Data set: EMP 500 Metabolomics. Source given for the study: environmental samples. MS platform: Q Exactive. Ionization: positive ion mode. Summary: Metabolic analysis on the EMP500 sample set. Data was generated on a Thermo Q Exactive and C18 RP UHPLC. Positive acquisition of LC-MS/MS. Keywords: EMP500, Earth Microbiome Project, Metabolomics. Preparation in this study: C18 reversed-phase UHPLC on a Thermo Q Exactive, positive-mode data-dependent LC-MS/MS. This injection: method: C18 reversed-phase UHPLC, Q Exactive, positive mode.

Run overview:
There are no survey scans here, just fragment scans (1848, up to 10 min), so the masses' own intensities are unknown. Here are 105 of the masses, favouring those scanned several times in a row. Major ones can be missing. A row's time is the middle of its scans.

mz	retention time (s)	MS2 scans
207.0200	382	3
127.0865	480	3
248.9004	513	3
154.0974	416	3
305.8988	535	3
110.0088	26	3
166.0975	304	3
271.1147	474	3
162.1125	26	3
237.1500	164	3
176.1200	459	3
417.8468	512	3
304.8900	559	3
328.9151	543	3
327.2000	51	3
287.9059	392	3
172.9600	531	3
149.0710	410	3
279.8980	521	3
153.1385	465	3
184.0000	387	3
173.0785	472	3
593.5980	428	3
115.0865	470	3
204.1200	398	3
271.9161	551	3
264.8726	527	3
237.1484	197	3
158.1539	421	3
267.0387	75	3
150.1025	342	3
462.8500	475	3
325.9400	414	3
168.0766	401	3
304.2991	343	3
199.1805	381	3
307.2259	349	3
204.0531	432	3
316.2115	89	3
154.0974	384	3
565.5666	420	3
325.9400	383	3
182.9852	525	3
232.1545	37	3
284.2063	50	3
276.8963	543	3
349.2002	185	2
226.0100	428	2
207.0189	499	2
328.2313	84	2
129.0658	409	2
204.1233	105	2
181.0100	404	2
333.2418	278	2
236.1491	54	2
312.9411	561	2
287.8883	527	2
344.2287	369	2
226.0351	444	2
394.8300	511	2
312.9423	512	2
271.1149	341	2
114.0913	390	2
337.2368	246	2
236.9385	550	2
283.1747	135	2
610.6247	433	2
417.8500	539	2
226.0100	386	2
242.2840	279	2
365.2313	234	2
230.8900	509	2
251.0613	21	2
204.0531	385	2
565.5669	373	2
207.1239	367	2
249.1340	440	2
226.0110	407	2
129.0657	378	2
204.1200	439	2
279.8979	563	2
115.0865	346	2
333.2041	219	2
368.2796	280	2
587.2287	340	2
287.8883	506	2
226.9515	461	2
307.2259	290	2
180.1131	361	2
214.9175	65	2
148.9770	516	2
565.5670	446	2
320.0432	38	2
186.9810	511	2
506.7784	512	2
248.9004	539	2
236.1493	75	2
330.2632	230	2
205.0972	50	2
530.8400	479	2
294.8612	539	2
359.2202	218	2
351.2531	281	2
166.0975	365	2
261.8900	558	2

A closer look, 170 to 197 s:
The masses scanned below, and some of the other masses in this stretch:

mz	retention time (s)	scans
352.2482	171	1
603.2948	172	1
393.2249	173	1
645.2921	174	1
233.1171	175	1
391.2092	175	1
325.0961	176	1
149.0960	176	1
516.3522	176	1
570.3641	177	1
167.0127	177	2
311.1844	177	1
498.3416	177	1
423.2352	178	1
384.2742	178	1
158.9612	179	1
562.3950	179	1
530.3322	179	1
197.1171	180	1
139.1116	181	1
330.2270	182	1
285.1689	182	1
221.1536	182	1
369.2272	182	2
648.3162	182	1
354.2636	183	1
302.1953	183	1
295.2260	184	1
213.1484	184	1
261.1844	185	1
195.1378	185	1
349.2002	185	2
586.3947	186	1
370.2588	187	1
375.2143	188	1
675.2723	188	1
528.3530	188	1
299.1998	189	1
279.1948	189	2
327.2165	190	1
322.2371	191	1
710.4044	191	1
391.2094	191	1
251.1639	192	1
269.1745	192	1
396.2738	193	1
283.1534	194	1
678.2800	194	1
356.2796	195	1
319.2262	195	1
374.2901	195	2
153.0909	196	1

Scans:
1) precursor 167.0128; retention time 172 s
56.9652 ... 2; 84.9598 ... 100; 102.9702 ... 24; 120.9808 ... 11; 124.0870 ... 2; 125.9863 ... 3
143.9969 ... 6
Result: Likely inorganic or metal-containing ion. Estimated probability 0.80.

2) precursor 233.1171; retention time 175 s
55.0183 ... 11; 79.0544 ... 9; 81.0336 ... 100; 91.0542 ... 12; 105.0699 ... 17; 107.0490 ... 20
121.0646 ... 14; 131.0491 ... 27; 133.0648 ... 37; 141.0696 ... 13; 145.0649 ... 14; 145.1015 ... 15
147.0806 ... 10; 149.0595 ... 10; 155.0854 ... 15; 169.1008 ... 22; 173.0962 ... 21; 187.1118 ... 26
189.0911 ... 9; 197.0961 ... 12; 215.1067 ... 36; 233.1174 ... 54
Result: The ion is C14H17O3+. Estimated probability 1.00.
Peaks:
233.1174 C14H17O3+ (precursor)
215.1067 C14H15O2+ (loss of H2O)
197.0961 C14H13O+ (loss of 2 H2O)
189.0911 C12H13O2+ (loss of C2H4O)
187.1118 C13H15O+ (loss of CH2O2)
173.0962 C12H13O+ (loss of C2H4O2)
169.1008 C13H13+ (loss of CH2O2 + H2O)
155.0854 C12H11+ (loss of C2H6O3)
149.0595 C9H9O2+ (loss of C5H8O)
147.0806 C10H11O+ (loss of C4H6O2)
145.1015 C11H13+ (loss of C3H4O3)
145.0649 C10H9O+ (loss of C4H8O2)
141.0696 C11H9+ (loss of C3H8O3)
133.0648 C9H9O+ (loss of C5H8O2)
131.0491 C9H7O+ (loss of C5H10O2)
121.0646 C8H9O+ (loss of C6H8O2)
107.0490 C7H7O+ (loss of C7H10O2)
105.0699 C8H9+ (loss of C6H8O3)
91.0542 C7H7+ (loss of C7H10O3)
81.0336 C5H5O+ (loss of C9H12O2)
79.0544 C6H7+ (loss of C8H10O3)
55.0183 C3H3O+ (loss of C11H14O2)

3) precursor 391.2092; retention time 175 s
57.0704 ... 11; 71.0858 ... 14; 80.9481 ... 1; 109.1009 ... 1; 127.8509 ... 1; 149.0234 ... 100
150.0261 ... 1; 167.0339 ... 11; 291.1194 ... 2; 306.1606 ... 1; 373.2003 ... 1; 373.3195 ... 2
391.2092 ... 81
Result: Ion C20H32NaO6+, likely [M+Na]+ of C20H32O6; structure open. A better scan would help confirm this. Estimated probability 0.91.
Peaks:
391.2092 C20H32NaO6+ (precursor)
167.0339 C8H7O4+
149.0234 C8H5O3+
71.0858 C5H11+
57.0704 C4H9+

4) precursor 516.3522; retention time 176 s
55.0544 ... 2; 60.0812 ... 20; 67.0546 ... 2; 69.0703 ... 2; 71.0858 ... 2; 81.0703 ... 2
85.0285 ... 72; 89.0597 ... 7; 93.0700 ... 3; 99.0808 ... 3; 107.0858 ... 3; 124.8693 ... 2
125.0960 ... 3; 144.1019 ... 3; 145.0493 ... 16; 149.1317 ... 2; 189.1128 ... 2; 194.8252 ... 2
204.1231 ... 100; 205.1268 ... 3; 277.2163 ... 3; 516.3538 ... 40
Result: Ion formula probably C27H50NO8+. Estimated probability 0.61.
Peaks:
516.3538 C27H50NO8+ (precursor)
204.1231 C9H18NO4+
145.0493 C6H9O4+
85.0285 C4H5O2+
60.0812 C3H10N+

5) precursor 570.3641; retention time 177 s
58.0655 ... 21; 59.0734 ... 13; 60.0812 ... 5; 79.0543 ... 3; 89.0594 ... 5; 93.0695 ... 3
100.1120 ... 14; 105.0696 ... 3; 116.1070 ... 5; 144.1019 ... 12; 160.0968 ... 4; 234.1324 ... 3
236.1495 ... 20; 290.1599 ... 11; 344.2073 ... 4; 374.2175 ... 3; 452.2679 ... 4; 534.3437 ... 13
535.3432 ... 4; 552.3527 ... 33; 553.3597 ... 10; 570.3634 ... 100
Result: Ion C30H52NO9+, likely [M+H]+ of C30H51NO9; structure open. Estimated probability 0.76.
Peaks:
570.3634 C30H52NO9+ (precursor)
553.3597 C30H51NO8+•
552.3527 C30H50NO8+ (loss of H2O)
534.3437 C30H48NO7+ (loss of 2 H2O)
374.2175 C18H32NO7+ (loss of C12H20O2)
344.2073 C17H30NO6+
290.1599 C13H24NO6+
236.1495 C10H22NO5+
234.1324 C10H20NO5+
160.0968 C7H14NO3+
144.1019 C7H14NO2+
116.1070 C6H14NO+
105.0696 C8H9+
100.1120 C6H14N+
93.0695 C7H9+
89.0594 C4H9O2+
79.0543 C6H7+
60.0812 C3H10N+
58.0655 C3H8N+

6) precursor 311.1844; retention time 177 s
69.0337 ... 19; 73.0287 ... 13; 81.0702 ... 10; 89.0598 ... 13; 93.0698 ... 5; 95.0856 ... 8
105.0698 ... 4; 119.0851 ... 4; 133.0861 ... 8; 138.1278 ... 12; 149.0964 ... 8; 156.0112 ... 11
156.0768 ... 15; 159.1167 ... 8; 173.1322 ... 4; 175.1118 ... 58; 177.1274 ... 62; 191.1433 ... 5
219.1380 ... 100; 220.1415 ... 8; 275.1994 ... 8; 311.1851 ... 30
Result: Ion formula probably C17H27O5+. Estimated probability 0.69.
Candidates for C17H26O5 [M+H]+, with the chance of each:
COC(=O)CC1C(=O)CCC2C(C)(C(=O)OC)CCCC12C, p=0.21
COC(=O)CC1CCCC2C(C)(C(=O)OC)C(=O)CCC12C, p=0.12
other, p=0.67
Peaks:
311.1851 C17H27O5+ (precursor)
219.1380 C14H19O2+ (loss of C3H8O3)
191.1433 C13H19O+ (loss of C4H8O4)
177.1274 C12H17O+ (loss of C5H10O4)
175.1118 C12H15O+ (loss of C5H12O4)
173.1322 C13H17+ (loss of C4H10O5)
159.1167 C12H15+ (loss of C5H12O5)
149.0964 C10H13O+ (loss of C7H14O4)
105.0698 C8H9+
95.0856 C7H11+
93.0698 C7H9+
81.0702 C6H9+
73.0287 C3H5O2+
69.0337 C4H5O+

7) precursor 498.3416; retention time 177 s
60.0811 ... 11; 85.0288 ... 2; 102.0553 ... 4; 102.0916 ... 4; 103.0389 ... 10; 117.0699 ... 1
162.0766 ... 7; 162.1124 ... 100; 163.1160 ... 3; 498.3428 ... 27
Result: Ion formula probably C27H48NO7+. Estimated probability 0.74.
Peaks:
498.3428 C27H48NO7+ (precursor)
162.1124 C7H16NO3+
162.0766 C6H12NO4+
103.0389 C4H7O3+
102.0553 C4H8NO2+
60.0811 C3H10N+

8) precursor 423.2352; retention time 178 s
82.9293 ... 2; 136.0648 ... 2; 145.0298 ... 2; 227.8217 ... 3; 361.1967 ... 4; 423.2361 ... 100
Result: Ion formula probably C21H36NaO7+.

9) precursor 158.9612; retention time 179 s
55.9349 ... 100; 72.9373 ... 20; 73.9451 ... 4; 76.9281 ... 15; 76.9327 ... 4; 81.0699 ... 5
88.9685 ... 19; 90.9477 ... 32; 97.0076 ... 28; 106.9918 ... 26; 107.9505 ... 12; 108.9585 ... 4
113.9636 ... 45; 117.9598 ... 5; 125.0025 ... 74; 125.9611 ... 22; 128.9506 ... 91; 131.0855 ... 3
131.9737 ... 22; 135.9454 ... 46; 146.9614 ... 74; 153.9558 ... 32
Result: Likely inorganic or metal-containing ion. Estimated probability 0.80.

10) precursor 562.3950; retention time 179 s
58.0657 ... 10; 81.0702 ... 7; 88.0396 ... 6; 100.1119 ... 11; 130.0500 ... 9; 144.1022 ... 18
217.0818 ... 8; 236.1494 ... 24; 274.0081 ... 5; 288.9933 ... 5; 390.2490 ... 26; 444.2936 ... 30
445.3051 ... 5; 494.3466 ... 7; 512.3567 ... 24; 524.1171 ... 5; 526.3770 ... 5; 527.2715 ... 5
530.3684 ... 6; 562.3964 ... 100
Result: Mass differences fit CH4O to 530.3684, 2 H2O to 526.3770. Tentative formulas, best first: C29H56NO9+, score 0.56. Assuming C29H56NO9+: fragment formulas: 530.3684 C28H52NO8+, 526.3770 C29H52NO7+, 512.3567 C28H50NO7+, 494.3466 C28H48NO6+, 444.2936 C23H42NO7+, 390.2490 C19H36NO7+, 236.1494 C10H22NO5+, 144.1022 C7H14NO2+, 130.0500 C5H8NO3+, 100.1119 C6H14N+, 88.0396 C3H6NO2+, 81.0702 C6H9+, 58.0657 C3H8N+.

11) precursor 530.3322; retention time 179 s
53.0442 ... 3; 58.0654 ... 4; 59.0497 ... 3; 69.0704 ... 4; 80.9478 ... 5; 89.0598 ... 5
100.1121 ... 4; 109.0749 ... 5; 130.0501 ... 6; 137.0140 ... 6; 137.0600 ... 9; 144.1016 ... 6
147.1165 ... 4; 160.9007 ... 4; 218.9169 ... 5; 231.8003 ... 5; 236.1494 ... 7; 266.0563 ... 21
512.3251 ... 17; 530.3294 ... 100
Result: Small ions: 147.1165 C11H15+, 130.0501 C5H8NO3+, 100.1121 C6H14N+, 89.0598 C4H9O2+, 69.0704 C5H9+, 59.0497 C3H7O+, 58.0654 C3H8N+. Commonly read as 89.0598 (polyethylene glycol unit), though other structures fit.

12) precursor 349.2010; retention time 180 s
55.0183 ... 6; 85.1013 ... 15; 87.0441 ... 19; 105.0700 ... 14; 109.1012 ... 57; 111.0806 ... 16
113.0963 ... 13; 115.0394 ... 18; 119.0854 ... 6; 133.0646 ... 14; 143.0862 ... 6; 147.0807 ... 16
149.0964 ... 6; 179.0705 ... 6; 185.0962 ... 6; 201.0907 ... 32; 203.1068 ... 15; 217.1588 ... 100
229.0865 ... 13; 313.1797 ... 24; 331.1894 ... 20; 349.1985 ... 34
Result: The ion is C20H29O5+. Estimated probability 1.00.
Peaks:
349.1985 C20H29O5+ (precursor)
331.1894 C20H27O4+ (loss of H2O)
313.1797 C20H25O3+ (loss of 2 H2O)
217.1588 C15H21O+ (loss of C5H8O4)
203.1068 C13H15O2+ (loss of C7H14O3)
201.0907 C13H13O2+ (loss of C7H16O3)
185.0962 C13H13O+ (loss of C7H16O4)
179.0705 C10H11O3+ (loss of C10H18O2)
149.0964 C10H13O+
147.0807 C10H11O+
143.0862 C11H11+
133.0646 C9H9O+
119.0854 C9H11+
115.0394 C5H7O3+
113.0963 C7H13O+
111.0806 C7H11O+
109.1012 C8H13+
105.0700 C8H9+
87.0441 C4H7O2+
85.1013 C6H13+
55.0183 C3H3O+

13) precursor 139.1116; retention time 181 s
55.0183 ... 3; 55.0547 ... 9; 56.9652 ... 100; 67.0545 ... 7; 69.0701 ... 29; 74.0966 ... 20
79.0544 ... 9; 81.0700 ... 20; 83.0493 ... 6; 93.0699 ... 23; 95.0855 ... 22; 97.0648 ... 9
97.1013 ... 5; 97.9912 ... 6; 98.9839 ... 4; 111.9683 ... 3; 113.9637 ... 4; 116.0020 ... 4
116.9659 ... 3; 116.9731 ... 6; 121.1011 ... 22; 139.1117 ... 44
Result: The ion is C9H15O+.

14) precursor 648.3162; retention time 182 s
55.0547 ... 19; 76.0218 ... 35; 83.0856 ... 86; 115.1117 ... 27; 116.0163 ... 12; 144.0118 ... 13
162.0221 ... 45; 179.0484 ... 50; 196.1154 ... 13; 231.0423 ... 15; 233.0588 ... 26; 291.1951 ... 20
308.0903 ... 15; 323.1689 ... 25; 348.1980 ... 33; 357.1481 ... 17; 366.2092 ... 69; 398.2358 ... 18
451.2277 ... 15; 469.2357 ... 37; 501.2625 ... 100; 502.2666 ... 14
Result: Ion formula probably C29H50N3O11S+. Estimated probability 0.63.
Peaks:
398.2358 C21H36NO4S+
366.2092 C20H32NO3S+
291.1951 C18H27O3+
231.0423 C8H11N2O4S+
196.1154 C11H18NS+
162.0221 C5H8NO3S+
144.0118 C5H6NO2S+
116.0163 C4H6NOS+
115.1117 C7H15O+
83.0856 C6H11+
76.0218 C2H6NS+
55.0547 C4H7+

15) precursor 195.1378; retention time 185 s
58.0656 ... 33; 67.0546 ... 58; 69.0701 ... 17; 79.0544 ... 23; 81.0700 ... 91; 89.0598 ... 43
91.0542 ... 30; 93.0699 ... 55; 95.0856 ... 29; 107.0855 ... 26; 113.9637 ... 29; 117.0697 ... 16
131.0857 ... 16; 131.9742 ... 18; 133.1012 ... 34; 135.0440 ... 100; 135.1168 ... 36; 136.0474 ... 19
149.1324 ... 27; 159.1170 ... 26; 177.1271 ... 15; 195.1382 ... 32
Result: The ion is C12H19O2+. Estimated probability 1.00.
Peaks:
195.1382 C12H19O2+ (precursor)
177.1271 C12H17O+ (loss of H2O)
159.1170 C12H15+ (loss of 2 H2O)
149.1324 C11H17+ (loss of CH2O2)
135.1168 C10H15+ (loss of C2H4O2)
133.1012 C10H13+ (loss of C2H6O2)
131.0857 C10H11+
117.0697 C9H9+
107.0855 C8H11+ (loss of C4H8O2)
95.0856 C7H11+ (loss of C5H8O2)
93.0699 C7H9+ (loss of C5H10O2)
91.0542 C7H7+ (loss of C5H12O2)
81.0700 C6H9+ (loss of C6H10O2)
79.0544 C6H7+ (loss of C6H12O2)
69.0701 C5H9+ (loss of C7H10O2)
67.0546 C5H7+ (loss of C7H12O2)

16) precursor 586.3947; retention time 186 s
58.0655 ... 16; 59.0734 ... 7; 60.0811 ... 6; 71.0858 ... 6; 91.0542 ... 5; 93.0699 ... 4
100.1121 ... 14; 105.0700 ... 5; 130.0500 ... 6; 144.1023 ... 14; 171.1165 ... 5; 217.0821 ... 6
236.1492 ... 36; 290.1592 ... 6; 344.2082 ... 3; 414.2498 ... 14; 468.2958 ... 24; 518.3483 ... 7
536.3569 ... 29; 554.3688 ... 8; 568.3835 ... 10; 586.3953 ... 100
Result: Ion formula probably C31H56NO9+. Estimated probability 0.70.
Peaks:
586.3953 C31H56NO9+ (precursor)
568.3835 C31H54NO8+ (loss of H2O)
554.3688 C30H52NO8+ (loss of CH4O)
536.3569 C30H50NO7+
518.3483 C30H48NO6+
468.2958 C25H42NO7+ (loss of C6H14O2)
414.2498 C21H36NO7+ (loss of C10H20O2)
344.2082 C17H30NO6+
290.1592 C13H24NO6+
236.1492 C10H22NO5+
171.1165 C13H15+
144.1023 C7H14NO2+
130.0500 C5H8NO3+
105.0700 C8H9+
100.1121 C6H14N+
93.0699 C7H9+
91.0542 C7H7+
71.0858 C5H11+
60.0811 C3H10N+
58.0655 C3H8N+

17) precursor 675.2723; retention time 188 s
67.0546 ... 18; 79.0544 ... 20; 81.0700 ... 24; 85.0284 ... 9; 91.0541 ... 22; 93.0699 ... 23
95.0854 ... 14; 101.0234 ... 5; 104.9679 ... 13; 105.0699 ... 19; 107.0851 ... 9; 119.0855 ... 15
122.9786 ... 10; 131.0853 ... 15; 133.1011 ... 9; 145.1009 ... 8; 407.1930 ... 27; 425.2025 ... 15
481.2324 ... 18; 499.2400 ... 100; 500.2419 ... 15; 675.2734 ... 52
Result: Mass differences fit C6H8O6 to 499.2400. Small ions: 145.1009 C11H13+, 133.1011 C10H13+, 131.0853 C10H11+, 119.0855 C9H11+, 107.0851 C8H11+, 105.0699 C8H9+, 95.0854 C7H11+, 93.0699 C7H9+, 91.0541 C7H7+, 85.0284 C4H5O2+, 81.0700 C6H9+, 79.0544 C6H7+, 67.0546 C5H7+. Commonly read as 91.0541 (benzyl or tropylium), though other structures fit.

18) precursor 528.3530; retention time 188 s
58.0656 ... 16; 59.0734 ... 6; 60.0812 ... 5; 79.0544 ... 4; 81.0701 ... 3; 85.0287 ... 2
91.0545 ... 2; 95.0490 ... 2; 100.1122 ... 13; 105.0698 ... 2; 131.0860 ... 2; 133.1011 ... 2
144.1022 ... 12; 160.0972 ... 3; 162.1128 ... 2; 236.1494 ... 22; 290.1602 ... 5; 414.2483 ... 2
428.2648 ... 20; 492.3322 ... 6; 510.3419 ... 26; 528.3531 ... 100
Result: Ion C28H50NO8+, likely [M+H]+ of C28H49NO8; structure open. Estimated probability 0.77.
Peaks:
528.3531 C28H50NO8+ (precursor)
510.3419 C28H48NO7+ (loss of H2O)
492.3322 C28H46NO6+ (loss of 2 H2O)
428.2648 C22H38NO7+ (loss of C6H12O)
414.2483 C21H36NO7+ (loss of C7H14O)
290.1602 C13H24NO6+
236.1494 C10H22NO5+
162.1128 C7H16NO3+
160.0972 C7H14NO3+
144.1022 C7H14NO2+
133.1011 C10H13+
131.0860 C10H11+
105.0698 C8H9+
100.1122 C6H14N+
95.0490 C6H7O+
91.0545 C7H7+
85.0287 C4H5O2+
81.0701 C6H9+
79.0544 C6H7+
60.0812 C3H10N+
58.0656 C3H8N+

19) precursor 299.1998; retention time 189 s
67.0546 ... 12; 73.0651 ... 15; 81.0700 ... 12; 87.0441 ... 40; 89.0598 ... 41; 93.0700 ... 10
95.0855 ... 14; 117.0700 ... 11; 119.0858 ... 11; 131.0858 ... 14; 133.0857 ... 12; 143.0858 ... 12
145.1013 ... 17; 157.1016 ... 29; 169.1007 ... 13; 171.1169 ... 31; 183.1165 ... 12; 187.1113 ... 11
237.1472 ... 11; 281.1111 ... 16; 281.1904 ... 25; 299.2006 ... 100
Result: The ion is C20H27O2+. Estimated probability 1.00.
Peaks:
299.2006 C20H27O2+ (precursor)
281.1904 C20H25O+ (loss of H2O)
187.1113 C13H15O+ (loss of C7H12O)
183.1165 C14H15+ (loss of C6H12O2)
171.1169 C13H15+ (loss of C7H12O2)
169.1007 C13H13+ (loss of C7H14O2)
157.1016 C12H13+ (loss of C8H14O2)
145.1013 C11H13+ (loss of C9H14O2)
143.0858 C11H11+ (loss of C9H16O2)
131.0858 C10H11+ (loss of C10H16O2)
119.0858 C9H11+ (loss of C11H16O2)
117.0700 C9H9+ (loss of C11H18O2)
95.0855 C7H11+
93.0700 C7H9+
87.0441 C4H7O2+
81.0700 C6H9+
73.0651 C4H9O+
67.0546 C5H7+

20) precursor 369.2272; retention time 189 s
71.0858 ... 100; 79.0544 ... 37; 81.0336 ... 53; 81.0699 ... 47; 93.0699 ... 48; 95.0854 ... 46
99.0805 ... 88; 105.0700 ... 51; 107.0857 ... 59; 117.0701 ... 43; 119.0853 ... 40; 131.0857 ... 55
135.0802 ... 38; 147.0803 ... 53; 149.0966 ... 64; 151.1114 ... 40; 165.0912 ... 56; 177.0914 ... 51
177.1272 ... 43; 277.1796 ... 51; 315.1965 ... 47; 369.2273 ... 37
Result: Ion formula probably C20H33O6+. Estimated probability 0.86.
Peaks:
369.2273 C20H33O6+ (precursor)
315.1965 C20H27O3+ (loss of 3 H2O)
277.1796 C17H25O3+ (loss of C3H8O3)
177.1272 C12H17O+ (loss of C8H16O5)
177.0914 C11H13O2+ (loss of C9H20O4)
165.0912 C10H13O2+
151.1114 C10H15O+
149.0966 C10H13O+
147.0803 C10H11O+
135.0802 C9H11O+
131.0857 C10H11+
119.0853 C9H11+
117.0701 C9H9+
107.0857 C8H11+
105.0700 C8H9+
99.0805 C6H11O+
95.0854 C7H11+
93.0699 C7H9+
81.0699 C6H9+
81.0336 C5H5O+
79.0544 C6H7+
71.0858 C5H11+

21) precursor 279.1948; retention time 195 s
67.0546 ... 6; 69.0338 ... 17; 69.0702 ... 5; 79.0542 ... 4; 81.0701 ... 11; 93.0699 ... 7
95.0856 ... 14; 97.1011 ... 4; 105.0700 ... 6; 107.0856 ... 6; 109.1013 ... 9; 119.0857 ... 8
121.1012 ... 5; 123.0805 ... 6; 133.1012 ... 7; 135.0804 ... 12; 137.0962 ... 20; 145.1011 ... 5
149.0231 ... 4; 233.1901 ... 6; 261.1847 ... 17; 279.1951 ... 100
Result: The ion is C17H27O3+. Estimated probability 0.99.
Peaks:
279.1951 C17H27O3+ (precursor)
261.1847 C17H25O2+ (loss of H2O)
233.1901 C16H25O+ (loss of CH2O2)
145.1011 C11H13+ (loss of C6H14O3)
137.0962 C9H13O+ (loss of C8H14O2)
135.0804 C9H11O+ (loss of C8H16O2)
133.1012 C10H13+ (loss of C7H14O3)
123.0805 C8H11O+ (loss of C9H16O2)
121.1012 C9H13+ (loss of C8H14O3)
119.0857 C9H11+ (loss of C8H16O3)
109.1013 C8H13+ (loss of C9H14O3)
107.0856 C8H11+ (loss of C9H16O3)
105.0700 C8H9+ (loss of C9H18O3)
97.1011 C7H13+ (loss of C10H14O3)
95.0856 C7H11+ (loss of C10H16O3)
93.0699 C7H9+ (loss of C10H18O3)
81.0701 C6H9+ (loss of C11H18O3)
79.0542 C6H7+
69.0702 C5H9+
69.0338 C4H5O+
67.0546 C5H7+

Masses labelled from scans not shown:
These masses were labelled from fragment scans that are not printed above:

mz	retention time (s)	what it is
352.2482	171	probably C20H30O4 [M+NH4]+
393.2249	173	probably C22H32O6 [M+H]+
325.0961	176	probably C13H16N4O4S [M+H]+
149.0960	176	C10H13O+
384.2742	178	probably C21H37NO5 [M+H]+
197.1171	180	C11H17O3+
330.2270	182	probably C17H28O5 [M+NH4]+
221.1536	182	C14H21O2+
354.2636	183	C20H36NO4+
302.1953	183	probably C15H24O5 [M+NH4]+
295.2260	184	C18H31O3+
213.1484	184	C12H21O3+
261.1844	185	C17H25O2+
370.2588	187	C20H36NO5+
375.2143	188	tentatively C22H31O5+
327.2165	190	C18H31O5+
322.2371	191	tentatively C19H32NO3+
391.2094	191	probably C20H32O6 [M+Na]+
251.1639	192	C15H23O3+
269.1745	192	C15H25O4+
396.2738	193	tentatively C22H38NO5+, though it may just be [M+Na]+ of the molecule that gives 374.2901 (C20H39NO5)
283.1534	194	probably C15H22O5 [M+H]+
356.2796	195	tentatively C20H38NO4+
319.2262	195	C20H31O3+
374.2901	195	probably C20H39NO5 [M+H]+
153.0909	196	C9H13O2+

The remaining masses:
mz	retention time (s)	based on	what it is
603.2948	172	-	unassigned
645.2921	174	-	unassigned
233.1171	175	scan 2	C14H17O3+
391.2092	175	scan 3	probably C20H32O6 [M+Na]+
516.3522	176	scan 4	tentatively C27H50NO8+
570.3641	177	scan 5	probably C30H51NO9 [M+H]+
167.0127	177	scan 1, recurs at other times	probably an inorganic or metal-containing ion (perhaps background, or a peak's tail)
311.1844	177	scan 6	tentatively C17H27O5+
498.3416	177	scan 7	tentatively C27H48NO7+
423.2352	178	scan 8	tentatively C21H36NaO7+
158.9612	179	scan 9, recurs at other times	probably an inorganic or metal-containing ion (perhaps background, or a peak's tail)
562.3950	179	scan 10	unassigned
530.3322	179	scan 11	unassigned
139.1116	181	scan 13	probably C9H15O+
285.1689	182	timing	probably [M+H]+ of the molecule that gives 302.1953 (C15H24O5)
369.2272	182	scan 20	tentatively C20H33O6+
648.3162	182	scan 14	tentatively C29H50N3O11S+
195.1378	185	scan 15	C12H19O2+
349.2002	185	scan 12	C20H29O5+
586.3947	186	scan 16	tentatively C31H56NO9+
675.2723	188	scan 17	unassigned
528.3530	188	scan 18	probably C28H49NO8 [M+H]+
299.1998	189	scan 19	C20H27O2+
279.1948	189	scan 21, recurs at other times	C17H27O3+ (perhaps background, or a peak's tail)
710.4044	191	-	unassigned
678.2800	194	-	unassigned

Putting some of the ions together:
- At 183 s, 2 masses probably come from one molecule, C15H24O5: 302.1953 [M+NH4]+ and 285.1689 [M+H]+.